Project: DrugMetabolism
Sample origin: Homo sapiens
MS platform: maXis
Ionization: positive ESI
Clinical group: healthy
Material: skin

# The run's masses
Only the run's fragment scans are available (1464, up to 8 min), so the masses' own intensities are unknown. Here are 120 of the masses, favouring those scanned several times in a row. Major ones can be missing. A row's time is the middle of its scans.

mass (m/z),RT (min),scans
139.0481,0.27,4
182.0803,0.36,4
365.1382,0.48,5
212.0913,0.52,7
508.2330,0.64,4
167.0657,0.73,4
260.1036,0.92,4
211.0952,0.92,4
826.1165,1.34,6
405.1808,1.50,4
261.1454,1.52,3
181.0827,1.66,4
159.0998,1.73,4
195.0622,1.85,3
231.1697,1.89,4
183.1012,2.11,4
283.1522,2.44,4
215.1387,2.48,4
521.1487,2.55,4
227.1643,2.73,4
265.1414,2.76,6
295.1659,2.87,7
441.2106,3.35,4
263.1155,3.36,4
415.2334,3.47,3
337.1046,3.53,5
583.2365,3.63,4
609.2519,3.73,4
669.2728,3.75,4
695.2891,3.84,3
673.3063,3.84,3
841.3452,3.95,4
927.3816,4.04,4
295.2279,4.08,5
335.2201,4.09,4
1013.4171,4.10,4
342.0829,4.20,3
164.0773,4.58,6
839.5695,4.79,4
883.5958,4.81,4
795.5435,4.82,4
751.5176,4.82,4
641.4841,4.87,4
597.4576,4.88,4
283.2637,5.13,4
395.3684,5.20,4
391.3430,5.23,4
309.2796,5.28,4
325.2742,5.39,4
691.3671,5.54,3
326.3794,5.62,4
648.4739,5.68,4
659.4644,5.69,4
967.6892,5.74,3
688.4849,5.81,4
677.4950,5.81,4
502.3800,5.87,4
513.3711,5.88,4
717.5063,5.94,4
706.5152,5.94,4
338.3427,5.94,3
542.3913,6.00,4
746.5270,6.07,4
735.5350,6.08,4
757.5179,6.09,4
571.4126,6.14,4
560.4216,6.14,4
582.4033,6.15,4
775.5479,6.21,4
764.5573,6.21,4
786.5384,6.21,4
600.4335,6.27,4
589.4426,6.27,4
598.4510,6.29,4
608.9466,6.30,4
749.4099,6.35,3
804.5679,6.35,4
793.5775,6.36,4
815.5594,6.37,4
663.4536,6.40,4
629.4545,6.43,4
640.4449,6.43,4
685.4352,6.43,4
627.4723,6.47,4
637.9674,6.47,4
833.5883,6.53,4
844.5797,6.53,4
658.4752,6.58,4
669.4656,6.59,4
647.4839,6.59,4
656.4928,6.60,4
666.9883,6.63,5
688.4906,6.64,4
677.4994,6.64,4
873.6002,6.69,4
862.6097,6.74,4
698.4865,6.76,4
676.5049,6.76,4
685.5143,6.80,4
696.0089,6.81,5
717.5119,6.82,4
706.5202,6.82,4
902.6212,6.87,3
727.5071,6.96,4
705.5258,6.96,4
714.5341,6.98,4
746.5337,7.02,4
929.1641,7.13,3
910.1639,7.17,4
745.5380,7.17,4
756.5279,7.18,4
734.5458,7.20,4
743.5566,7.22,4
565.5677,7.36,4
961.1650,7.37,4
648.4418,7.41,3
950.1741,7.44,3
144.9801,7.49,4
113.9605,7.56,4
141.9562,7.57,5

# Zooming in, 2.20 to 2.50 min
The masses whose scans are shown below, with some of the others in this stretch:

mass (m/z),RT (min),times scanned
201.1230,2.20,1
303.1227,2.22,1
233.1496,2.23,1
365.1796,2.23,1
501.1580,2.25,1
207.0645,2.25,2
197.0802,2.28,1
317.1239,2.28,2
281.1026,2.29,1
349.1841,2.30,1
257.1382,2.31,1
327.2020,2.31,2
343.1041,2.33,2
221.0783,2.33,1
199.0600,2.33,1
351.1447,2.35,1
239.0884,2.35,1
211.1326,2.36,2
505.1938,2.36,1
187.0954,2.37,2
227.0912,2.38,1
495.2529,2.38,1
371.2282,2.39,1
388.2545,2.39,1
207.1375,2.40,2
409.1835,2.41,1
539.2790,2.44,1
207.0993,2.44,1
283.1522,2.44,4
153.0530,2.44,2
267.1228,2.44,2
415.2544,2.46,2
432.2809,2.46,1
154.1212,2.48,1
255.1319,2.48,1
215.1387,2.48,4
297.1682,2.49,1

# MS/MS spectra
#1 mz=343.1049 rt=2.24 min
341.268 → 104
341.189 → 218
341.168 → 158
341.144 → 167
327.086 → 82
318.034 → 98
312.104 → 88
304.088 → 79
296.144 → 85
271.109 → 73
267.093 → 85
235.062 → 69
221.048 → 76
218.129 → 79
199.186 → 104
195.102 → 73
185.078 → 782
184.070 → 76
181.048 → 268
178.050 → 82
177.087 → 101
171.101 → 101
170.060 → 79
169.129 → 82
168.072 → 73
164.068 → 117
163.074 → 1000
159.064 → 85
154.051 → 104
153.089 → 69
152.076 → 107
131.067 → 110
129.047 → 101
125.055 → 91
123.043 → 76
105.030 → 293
Ion C15H19O9+, likely [M+H-H2O]+ of C15H20O10; structure open. A better scan would help confirm this. (p = 0.82).
Assigned peaks:
- 123.043 C7H7O2+
- 153.089 C9H13O2+ (loss of C6H6O7)
- 159.064 C7H11O4+ (loss of C8H8O5)
- 163.074 C10H11O2+ (loss of C5H8O7)
- 171.101 C9H15O3+ (loss of C6H4O6)
- 181.048 C9H9O4+ (loss of C6H10O5)
- 185.078 C9H13O4+ (loss of C6H6O5)
- 195.102 C11H15O3+ (loss of C4H4O6)
Chance of each structure for C15H20O10 [M+H-H2O]+:
- COc1cc(C(=O)OCC2OC(O)C(O)C(O)C2O)cc(OC)c1O: 0.38
- Benzoic acid + 1O, 2MeO, O-Hex, COc1cc(C(=O)OC2OC(CO)C(O)C(O)C2O)cc(OC)c1O: 0.07
- COc1cc(C(=O)OC2C(O)OC(CO)C(O)C2O)cc(OC)c1O: 0.03
- COc1cc(C(=O)OCC(O)C(O)C(O)C(O)C=O)cc(OC)c1O (in silico): 0.03
- something else: 0.49

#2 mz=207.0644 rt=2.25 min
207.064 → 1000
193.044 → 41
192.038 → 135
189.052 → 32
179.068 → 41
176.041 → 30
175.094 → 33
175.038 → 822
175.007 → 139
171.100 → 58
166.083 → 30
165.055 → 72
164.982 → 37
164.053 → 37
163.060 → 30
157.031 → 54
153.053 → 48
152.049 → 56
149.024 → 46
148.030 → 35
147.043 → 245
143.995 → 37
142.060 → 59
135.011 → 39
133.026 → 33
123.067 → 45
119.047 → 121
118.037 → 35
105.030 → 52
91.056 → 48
The ion is C9H12NaO4+. This ion alone may not settle the call.

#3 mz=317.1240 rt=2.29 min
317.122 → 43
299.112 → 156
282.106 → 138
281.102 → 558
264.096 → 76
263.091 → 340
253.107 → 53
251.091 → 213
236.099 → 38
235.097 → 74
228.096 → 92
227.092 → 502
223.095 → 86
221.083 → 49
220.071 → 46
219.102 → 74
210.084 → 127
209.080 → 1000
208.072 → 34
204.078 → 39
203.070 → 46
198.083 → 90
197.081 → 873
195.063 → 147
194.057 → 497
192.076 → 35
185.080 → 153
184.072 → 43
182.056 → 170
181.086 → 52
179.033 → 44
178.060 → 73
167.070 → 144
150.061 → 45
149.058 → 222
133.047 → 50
Ion C14H21O8+, likely [M+H]+ of C14H20O8; structure open. (p = 0.87).
Assigned peaks:
- 133.047 C5H9O4+ (loss of C9H12O4)
- 149.058 C9H9O2+ (loss of C5H12O6)
- 167.070 C9H11O3+ (loss of C5H10O5)
- 181.086 C10H13O3+ (loss of C4H8O5)
- 185.080 C9H13O4+ (loss of C5H8O4)
- 197.081 C10H13O4+ (loss of C4H8O4)
- 203.070 C12H11O3+
- 209.080 C11H13O4+ (loss of C3H8O4)
- 219.102 C13H15O3+
- 223.095 C12H15O4+ (loss of C2H6O4)
- 227.092 C11H15O5+ (loss of C3H6O3)
- 235.097 C13H15O4+
- 251.091 C13H15O5+
- 253.107 C13H17O5+ (loss of CH2O2 + H2O)
- 263.091 C14H15O5+ (loss of 3 H2O)
- 281.102 C14H17O6+ (loss of 2 H2O)
- 299.112 C14H19O7+ (loss of H2O)
- 317.122 C14H21O8+ (precursor)

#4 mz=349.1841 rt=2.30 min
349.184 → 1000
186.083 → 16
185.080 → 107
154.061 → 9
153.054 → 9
Likely heptaethylene glycol, OCCOCCOCCOCCOCCOCCOCCO (C14H30O8, [M+Na]+). This ion alone may not settle the call. (p = 0.86).
Assigned peaks:
- 153.054 C8H9O3+
- 185.080 C9H13O4+
- 349.184 C14H30NaO8+ (precursor)

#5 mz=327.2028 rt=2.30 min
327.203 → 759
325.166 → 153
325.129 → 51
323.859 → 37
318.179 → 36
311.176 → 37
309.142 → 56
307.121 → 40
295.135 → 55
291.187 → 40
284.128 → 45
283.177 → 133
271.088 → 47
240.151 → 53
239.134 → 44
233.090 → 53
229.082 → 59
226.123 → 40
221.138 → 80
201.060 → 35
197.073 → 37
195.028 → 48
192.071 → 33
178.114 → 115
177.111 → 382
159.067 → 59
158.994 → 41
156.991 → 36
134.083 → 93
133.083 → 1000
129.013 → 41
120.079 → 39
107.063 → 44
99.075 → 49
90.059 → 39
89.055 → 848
Appears at about the same time as scan 4, and the two masses fit one molecule, C14H30O8, as [M+Na]+ there and [M+H]+ here. That would make the ion C14H31O8+.

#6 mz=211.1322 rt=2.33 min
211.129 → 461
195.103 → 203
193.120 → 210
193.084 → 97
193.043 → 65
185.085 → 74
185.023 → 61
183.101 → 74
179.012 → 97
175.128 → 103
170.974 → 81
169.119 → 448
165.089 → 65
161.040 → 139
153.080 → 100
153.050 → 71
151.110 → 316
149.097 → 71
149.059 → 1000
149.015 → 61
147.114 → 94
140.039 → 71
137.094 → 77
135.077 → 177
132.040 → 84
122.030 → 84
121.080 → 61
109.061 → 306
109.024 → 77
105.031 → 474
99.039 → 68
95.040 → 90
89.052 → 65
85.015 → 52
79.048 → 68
Tentative composition C12H19O3+.

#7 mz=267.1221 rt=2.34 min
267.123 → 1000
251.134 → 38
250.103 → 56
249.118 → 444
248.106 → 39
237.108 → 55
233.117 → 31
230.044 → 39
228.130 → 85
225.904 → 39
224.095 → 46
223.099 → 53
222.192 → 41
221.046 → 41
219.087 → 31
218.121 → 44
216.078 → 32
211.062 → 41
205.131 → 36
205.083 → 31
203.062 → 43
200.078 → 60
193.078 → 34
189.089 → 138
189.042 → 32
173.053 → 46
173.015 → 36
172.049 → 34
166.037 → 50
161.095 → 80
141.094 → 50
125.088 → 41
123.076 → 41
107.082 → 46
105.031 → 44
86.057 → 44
Tentative composition C14H19O5+. This ion alone may not settle the call.

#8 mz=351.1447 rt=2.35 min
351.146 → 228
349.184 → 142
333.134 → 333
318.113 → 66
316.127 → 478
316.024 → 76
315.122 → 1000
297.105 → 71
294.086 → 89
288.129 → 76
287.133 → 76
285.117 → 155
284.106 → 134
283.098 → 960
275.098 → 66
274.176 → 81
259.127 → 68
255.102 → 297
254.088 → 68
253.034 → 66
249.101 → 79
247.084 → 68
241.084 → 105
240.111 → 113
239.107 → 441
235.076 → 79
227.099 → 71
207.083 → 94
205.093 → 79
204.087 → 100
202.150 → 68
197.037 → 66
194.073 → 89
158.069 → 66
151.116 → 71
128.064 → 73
Ion C18H23O7+, likely [M+H]+ of C18H22O7; structure open. A better scan would help confirm this. (p = 0.71).
Assigned peaks:
- 207.083 C8H15O6+ (loss of C10H8O)
- 235.076 C16H11O2+
- 239.107 C16H15O2+
- 241.084 C15H13O3+
- 253.034 C11H9O7+ (loss of C7H14)
- 255.102 C16H15O3+
- 283.098 C17H15O4+
- 315.122 C18H19O5+ (loss of 2 H2O)
- 333.134 C18H21O6+ (loss of H2O)
- 351.146 C18H23O7+ (precursor)

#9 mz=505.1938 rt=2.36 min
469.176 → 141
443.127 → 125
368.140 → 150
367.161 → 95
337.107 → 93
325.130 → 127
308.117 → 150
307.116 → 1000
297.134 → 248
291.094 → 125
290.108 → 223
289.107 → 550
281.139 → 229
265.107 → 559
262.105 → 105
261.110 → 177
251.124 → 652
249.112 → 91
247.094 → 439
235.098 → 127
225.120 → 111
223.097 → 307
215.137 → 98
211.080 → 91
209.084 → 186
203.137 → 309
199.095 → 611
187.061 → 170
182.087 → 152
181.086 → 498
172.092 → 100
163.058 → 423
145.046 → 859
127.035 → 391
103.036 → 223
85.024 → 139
Ion C22H33O13+, likely [M+H]+ of C22H32O13; structure open. (p = 0.77).
Assigned peaks:
- 163.058 C6H11O5+
- 181.086 C10H13O3+
- 187.061 C8H11O5+
- 199.095 C10H15O4+
- 211.080 C7H15O7+
- 223.097 C12H15O4+
- 235.098 C13H15O4+
- 247.094 C14H15O4+
- 249.112 C14H17O4+
- 251.124 C14H19O4+
- 261.110 C15H17O4+
- 265.107 C14H17O5+
- 281.139 C15H21O5+
- 291.094 C8H19O11+
- 297.134 C15H21O6+
- 307.116 C16H19O6+ (loss of C6H14O7)
- 325.130 C16H21O7+ (loss of C6H12O6)
- 367.161 C15H27O10+ (loss of C7H6O3)

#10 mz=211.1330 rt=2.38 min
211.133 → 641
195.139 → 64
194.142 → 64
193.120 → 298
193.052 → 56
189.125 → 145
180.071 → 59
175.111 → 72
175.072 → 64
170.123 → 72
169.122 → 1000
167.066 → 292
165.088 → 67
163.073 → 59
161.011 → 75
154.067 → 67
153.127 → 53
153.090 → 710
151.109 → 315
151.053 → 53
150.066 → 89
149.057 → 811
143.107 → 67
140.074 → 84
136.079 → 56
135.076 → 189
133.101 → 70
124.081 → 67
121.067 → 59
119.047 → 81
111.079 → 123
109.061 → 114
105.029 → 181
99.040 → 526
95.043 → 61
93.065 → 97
The ion is C12H19O3+.

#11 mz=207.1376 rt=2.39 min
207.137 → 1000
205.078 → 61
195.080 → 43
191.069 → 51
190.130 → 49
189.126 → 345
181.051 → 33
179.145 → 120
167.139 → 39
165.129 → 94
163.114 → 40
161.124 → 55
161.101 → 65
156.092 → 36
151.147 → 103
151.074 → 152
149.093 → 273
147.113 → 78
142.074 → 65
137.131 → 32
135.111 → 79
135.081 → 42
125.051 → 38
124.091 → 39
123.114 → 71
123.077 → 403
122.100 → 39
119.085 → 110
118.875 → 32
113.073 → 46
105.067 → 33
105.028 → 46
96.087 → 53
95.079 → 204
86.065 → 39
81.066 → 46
The ion is C13H19O2+.

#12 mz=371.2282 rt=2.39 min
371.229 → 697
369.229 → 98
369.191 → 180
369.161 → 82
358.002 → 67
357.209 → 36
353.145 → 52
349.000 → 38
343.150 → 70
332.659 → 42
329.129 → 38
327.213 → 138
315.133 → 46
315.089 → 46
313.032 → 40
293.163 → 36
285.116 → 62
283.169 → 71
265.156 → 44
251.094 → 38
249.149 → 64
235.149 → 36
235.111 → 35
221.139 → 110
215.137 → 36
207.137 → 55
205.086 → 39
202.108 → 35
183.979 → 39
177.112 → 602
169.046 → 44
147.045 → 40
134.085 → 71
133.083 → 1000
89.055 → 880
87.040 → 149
The ion is C16H35O9+. A better scan would help confirm this. Some main peaks are unassigned, so the spectrum may be mixed.

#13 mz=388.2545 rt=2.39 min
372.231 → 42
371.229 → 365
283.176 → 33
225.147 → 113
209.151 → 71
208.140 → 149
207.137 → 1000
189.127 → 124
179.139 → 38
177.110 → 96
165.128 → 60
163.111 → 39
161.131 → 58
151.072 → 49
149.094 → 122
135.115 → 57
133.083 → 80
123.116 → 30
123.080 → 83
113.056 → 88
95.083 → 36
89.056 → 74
Likely Octaethylene glycol, OCCOCCOCCOCCOCCOCCOCCOCCO (C16H34O9, [M+NH4]+). (p = 0.80). Likely class: Organooxygen compounds.
Assigned peaks:
- 123.080 C8H11O+
- 135.115 C10H15+
- 149.094 C10H13O+
- 161.131 C12H17+
- 177.110 C8H17O4+
- 189.127 C13H17O+
- 207.137 C13H19O2+
- 209.151 C13H21O2+
- 225.147 C13H21O3+
- 371.229 C16H35O9+ (loss of NH3)
Chance of each structure for C16H34O9 [M+NH4]+:
- Octaethylene glycol, OCCOCCOCCOCCOCCOCCOCCOCCO: 0.80
- something else: 0.20

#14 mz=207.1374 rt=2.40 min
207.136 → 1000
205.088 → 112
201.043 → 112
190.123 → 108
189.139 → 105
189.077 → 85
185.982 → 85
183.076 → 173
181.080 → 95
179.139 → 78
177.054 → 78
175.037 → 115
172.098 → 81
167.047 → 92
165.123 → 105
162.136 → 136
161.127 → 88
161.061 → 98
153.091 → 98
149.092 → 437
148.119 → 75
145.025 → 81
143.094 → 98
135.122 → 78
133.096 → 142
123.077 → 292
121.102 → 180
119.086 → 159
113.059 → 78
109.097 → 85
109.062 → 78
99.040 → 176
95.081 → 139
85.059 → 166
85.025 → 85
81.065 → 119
The ion is C13H19O2+. A better scan would help confirm this. Some main peaks are unassigned, so the spectrum may be mixed.

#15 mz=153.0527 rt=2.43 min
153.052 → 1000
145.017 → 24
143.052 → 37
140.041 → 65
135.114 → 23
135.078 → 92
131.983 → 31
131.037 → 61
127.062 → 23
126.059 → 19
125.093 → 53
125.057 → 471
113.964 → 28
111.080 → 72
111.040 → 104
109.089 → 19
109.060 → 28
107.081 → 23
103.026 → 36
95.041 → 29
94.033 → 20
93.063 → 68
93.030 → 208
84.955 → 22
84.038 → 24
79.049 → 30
Tentative composition C6H10NaO3+. (p = 0.52).
Assigned peaks:
- 93.030 C4H6NaO+ (loss of C2H4O2)
- 109.060 C5H10NaO+ (loss of CO2)
- 111.040 C4H8NaO2+ (loss of C2H2O)
- 125.057 C5H10NaO2+ (loss of CO)
- 153.052 C6H10NaO3+ (precursor)

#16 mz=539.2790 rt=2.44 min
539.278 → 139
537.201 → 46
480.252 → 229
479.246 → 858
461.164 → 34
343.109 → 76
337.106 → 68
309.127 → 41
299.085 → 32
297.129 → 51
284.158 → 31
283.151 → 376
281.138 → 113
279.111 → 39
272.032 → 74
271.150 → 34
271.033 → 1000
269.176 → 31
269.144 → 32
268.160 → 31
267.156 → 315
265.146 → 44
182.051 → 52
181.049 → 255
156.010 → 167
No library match. Ranked ion formulas (unconfirmed): C27H43N2O7S+, score 0.10.

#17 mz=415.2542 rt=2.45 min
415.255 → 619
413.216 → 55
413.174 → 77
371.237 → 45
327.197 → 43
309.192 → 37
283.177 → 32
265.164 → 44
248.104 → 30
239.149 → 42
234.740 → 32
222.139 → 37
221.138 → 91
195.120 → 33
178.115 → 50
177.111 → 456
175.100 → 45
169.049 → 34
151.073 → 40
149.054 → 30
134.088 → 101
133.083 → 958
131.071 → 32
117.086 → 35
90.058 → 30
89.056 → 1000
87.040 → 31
The ion is C18H39O10+. A better scan would help confirm this. Some main peaks are unassigned, so the spectrum may be mixed.

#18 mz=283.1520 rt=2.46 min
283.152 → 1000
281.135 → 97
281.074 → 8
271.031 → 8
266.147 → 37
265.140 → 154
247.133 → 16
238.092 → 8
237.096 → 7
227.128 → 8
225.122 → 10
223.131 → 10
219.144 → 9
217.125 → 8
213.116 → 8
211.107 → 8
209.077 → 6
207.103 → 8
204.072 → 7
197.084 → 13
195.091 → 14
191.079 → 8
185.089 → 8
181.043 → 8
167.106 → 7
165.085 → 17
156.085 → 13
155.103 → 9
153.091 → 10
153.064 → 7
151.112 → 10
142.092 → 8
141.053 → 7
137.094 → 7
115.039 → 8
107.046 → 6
Tentative composition C15H23O5+. A better scan would help confirm this. (p = 0.78).
Assigned peaks:
- 115.039 C5H7O3+ (loss of C10H16O2)
- 137.094 C9H13O+ (loss of C6H10O4)
- 141.053 C7H9O3+ (loss of C8H14O2)
- 151.112 C10H15O+ (loss of C5H8O4)
- 153.091 C9H13O2+ (loss of C6H10O3)
- 167.106 C10H15O2+ (loss of C5H8O3)
- 207.103 C12H15O3+ (loss of C3H8O2)
- 223.131 C13H19O3+ (loss of C2H4O2)
- 227.128 C12H19O4+ (loss of C3H4O)
- 247.133 C15H19O3+ (loss of 2 H2O)
- 265.140 C15H21O4+ (loss of H2O)
- 283.152 C15H23O5+ (precursor)
Chance of each structure for C15H22O5 [M+H]+:
- artemisinin, CC1CCC2C(C)C(=O)OC3OC4(C)CCC1C32OO4: 0.11
- 11-O-debenzoyltashironin, CC1CCC2(O)C13CC(=O)C1(C)C(O)(OCC21C)C3O: 0.05
- C=C1C(O)OC2OC3(C)CCC4C(C)CCC1C24OO3: 0.04
- something else: 0.80

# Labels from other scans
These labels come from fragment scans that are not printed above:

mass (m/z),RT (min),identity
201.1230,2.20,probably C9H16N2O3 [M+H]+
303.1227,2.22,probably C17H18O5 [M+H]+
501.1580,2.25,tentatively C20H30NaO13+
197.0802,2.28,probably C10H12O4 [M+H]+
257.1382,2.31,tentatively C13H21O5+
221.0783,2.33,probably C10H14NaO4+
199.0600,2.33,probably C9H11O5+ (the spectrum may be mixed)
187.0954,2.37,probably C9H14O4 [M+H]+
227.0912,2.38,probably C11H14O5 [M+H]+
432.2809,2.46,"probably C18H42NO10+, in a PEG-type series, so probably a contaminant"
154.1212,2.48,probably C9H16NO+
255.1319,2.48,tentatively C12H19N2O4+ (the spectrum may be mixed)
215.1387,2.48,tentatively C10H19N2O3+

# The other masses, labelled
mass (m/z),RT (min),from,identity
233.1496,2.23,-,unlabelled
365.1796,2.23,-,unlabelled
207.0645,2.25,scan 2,probably C9H12NaO4+
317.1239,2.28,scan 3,probably C14H20O8 [M+H]+
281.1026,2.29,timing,probably [M+H-2H2O]+ of the molecule that gives 317.1239 (C14H20O8)
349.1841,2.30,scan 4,"likely heptaethylene glycol, C14H30O8 [M+Na]+, usually a lab contaminant"
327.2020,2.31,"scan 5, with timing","probably [M+H]+ of the molecule that gives 349.1841 (likely heptaethylene glycol), usually a lab contaminant"
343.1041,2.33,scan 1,probably C15H20O10 [M+H-H2O]+
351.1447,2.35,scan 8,probably C18H22O7 [M+H]+
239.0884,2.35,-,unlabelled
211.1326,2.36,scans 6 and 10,tentatively C12H19O3+
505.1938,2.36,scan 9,probably C22H32O13 [M+H]+
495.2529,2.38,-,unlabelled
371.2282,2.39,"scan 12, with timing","probably [M+H]+ of the molecule that gives 388.2545 (likely Octaethylene glycol), usually a lab contaminant"
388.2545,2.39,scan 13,"likely Octaethylene glycol, C16H34O9 [M+NH4]+, usually a lab contaminant"
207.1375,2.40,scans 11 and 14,probably C13H19O2+
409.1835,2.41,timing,"probably [M+K]+ of the molecule that gives 388.2545 (likely Octaethylene glycol), usually a lab contaminant"
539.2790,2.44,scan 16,unlabelled
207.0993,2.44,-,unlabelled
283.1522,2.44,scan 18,tentatively C15H23O5+
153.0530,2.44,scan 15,tentatively C6H10NaO3+
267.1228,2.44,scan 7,tentatively C14H19O5+
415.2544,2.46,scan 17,"probably C18H39O10+ (the spectrum may be mixed), in a PEG-type series, so probably a contaminant"
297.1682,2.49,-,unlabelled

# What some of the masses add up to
- At 2.28 min, 2 masses probably come from one molecule, C14H20O8: 317.1239 [M+H]+ and 281.1026 [M+H-2H2O]+.
- At 2.30 min, 2 masses probably come from one molecule, likely heptaethylene glycol (C14H30O8), usually a lab contaminant: 349.1841 [M+Na]+ and 327.2020 [M+H]+.
- At 2.39 min, 3 masses probably come from one molecule, likely Octaethylene glycol (C16H34O9), usually a lab contaminant: 388.2545 [M+NH4]+, 371.2282 [M+H]+ and 409.1835 [M+K]+.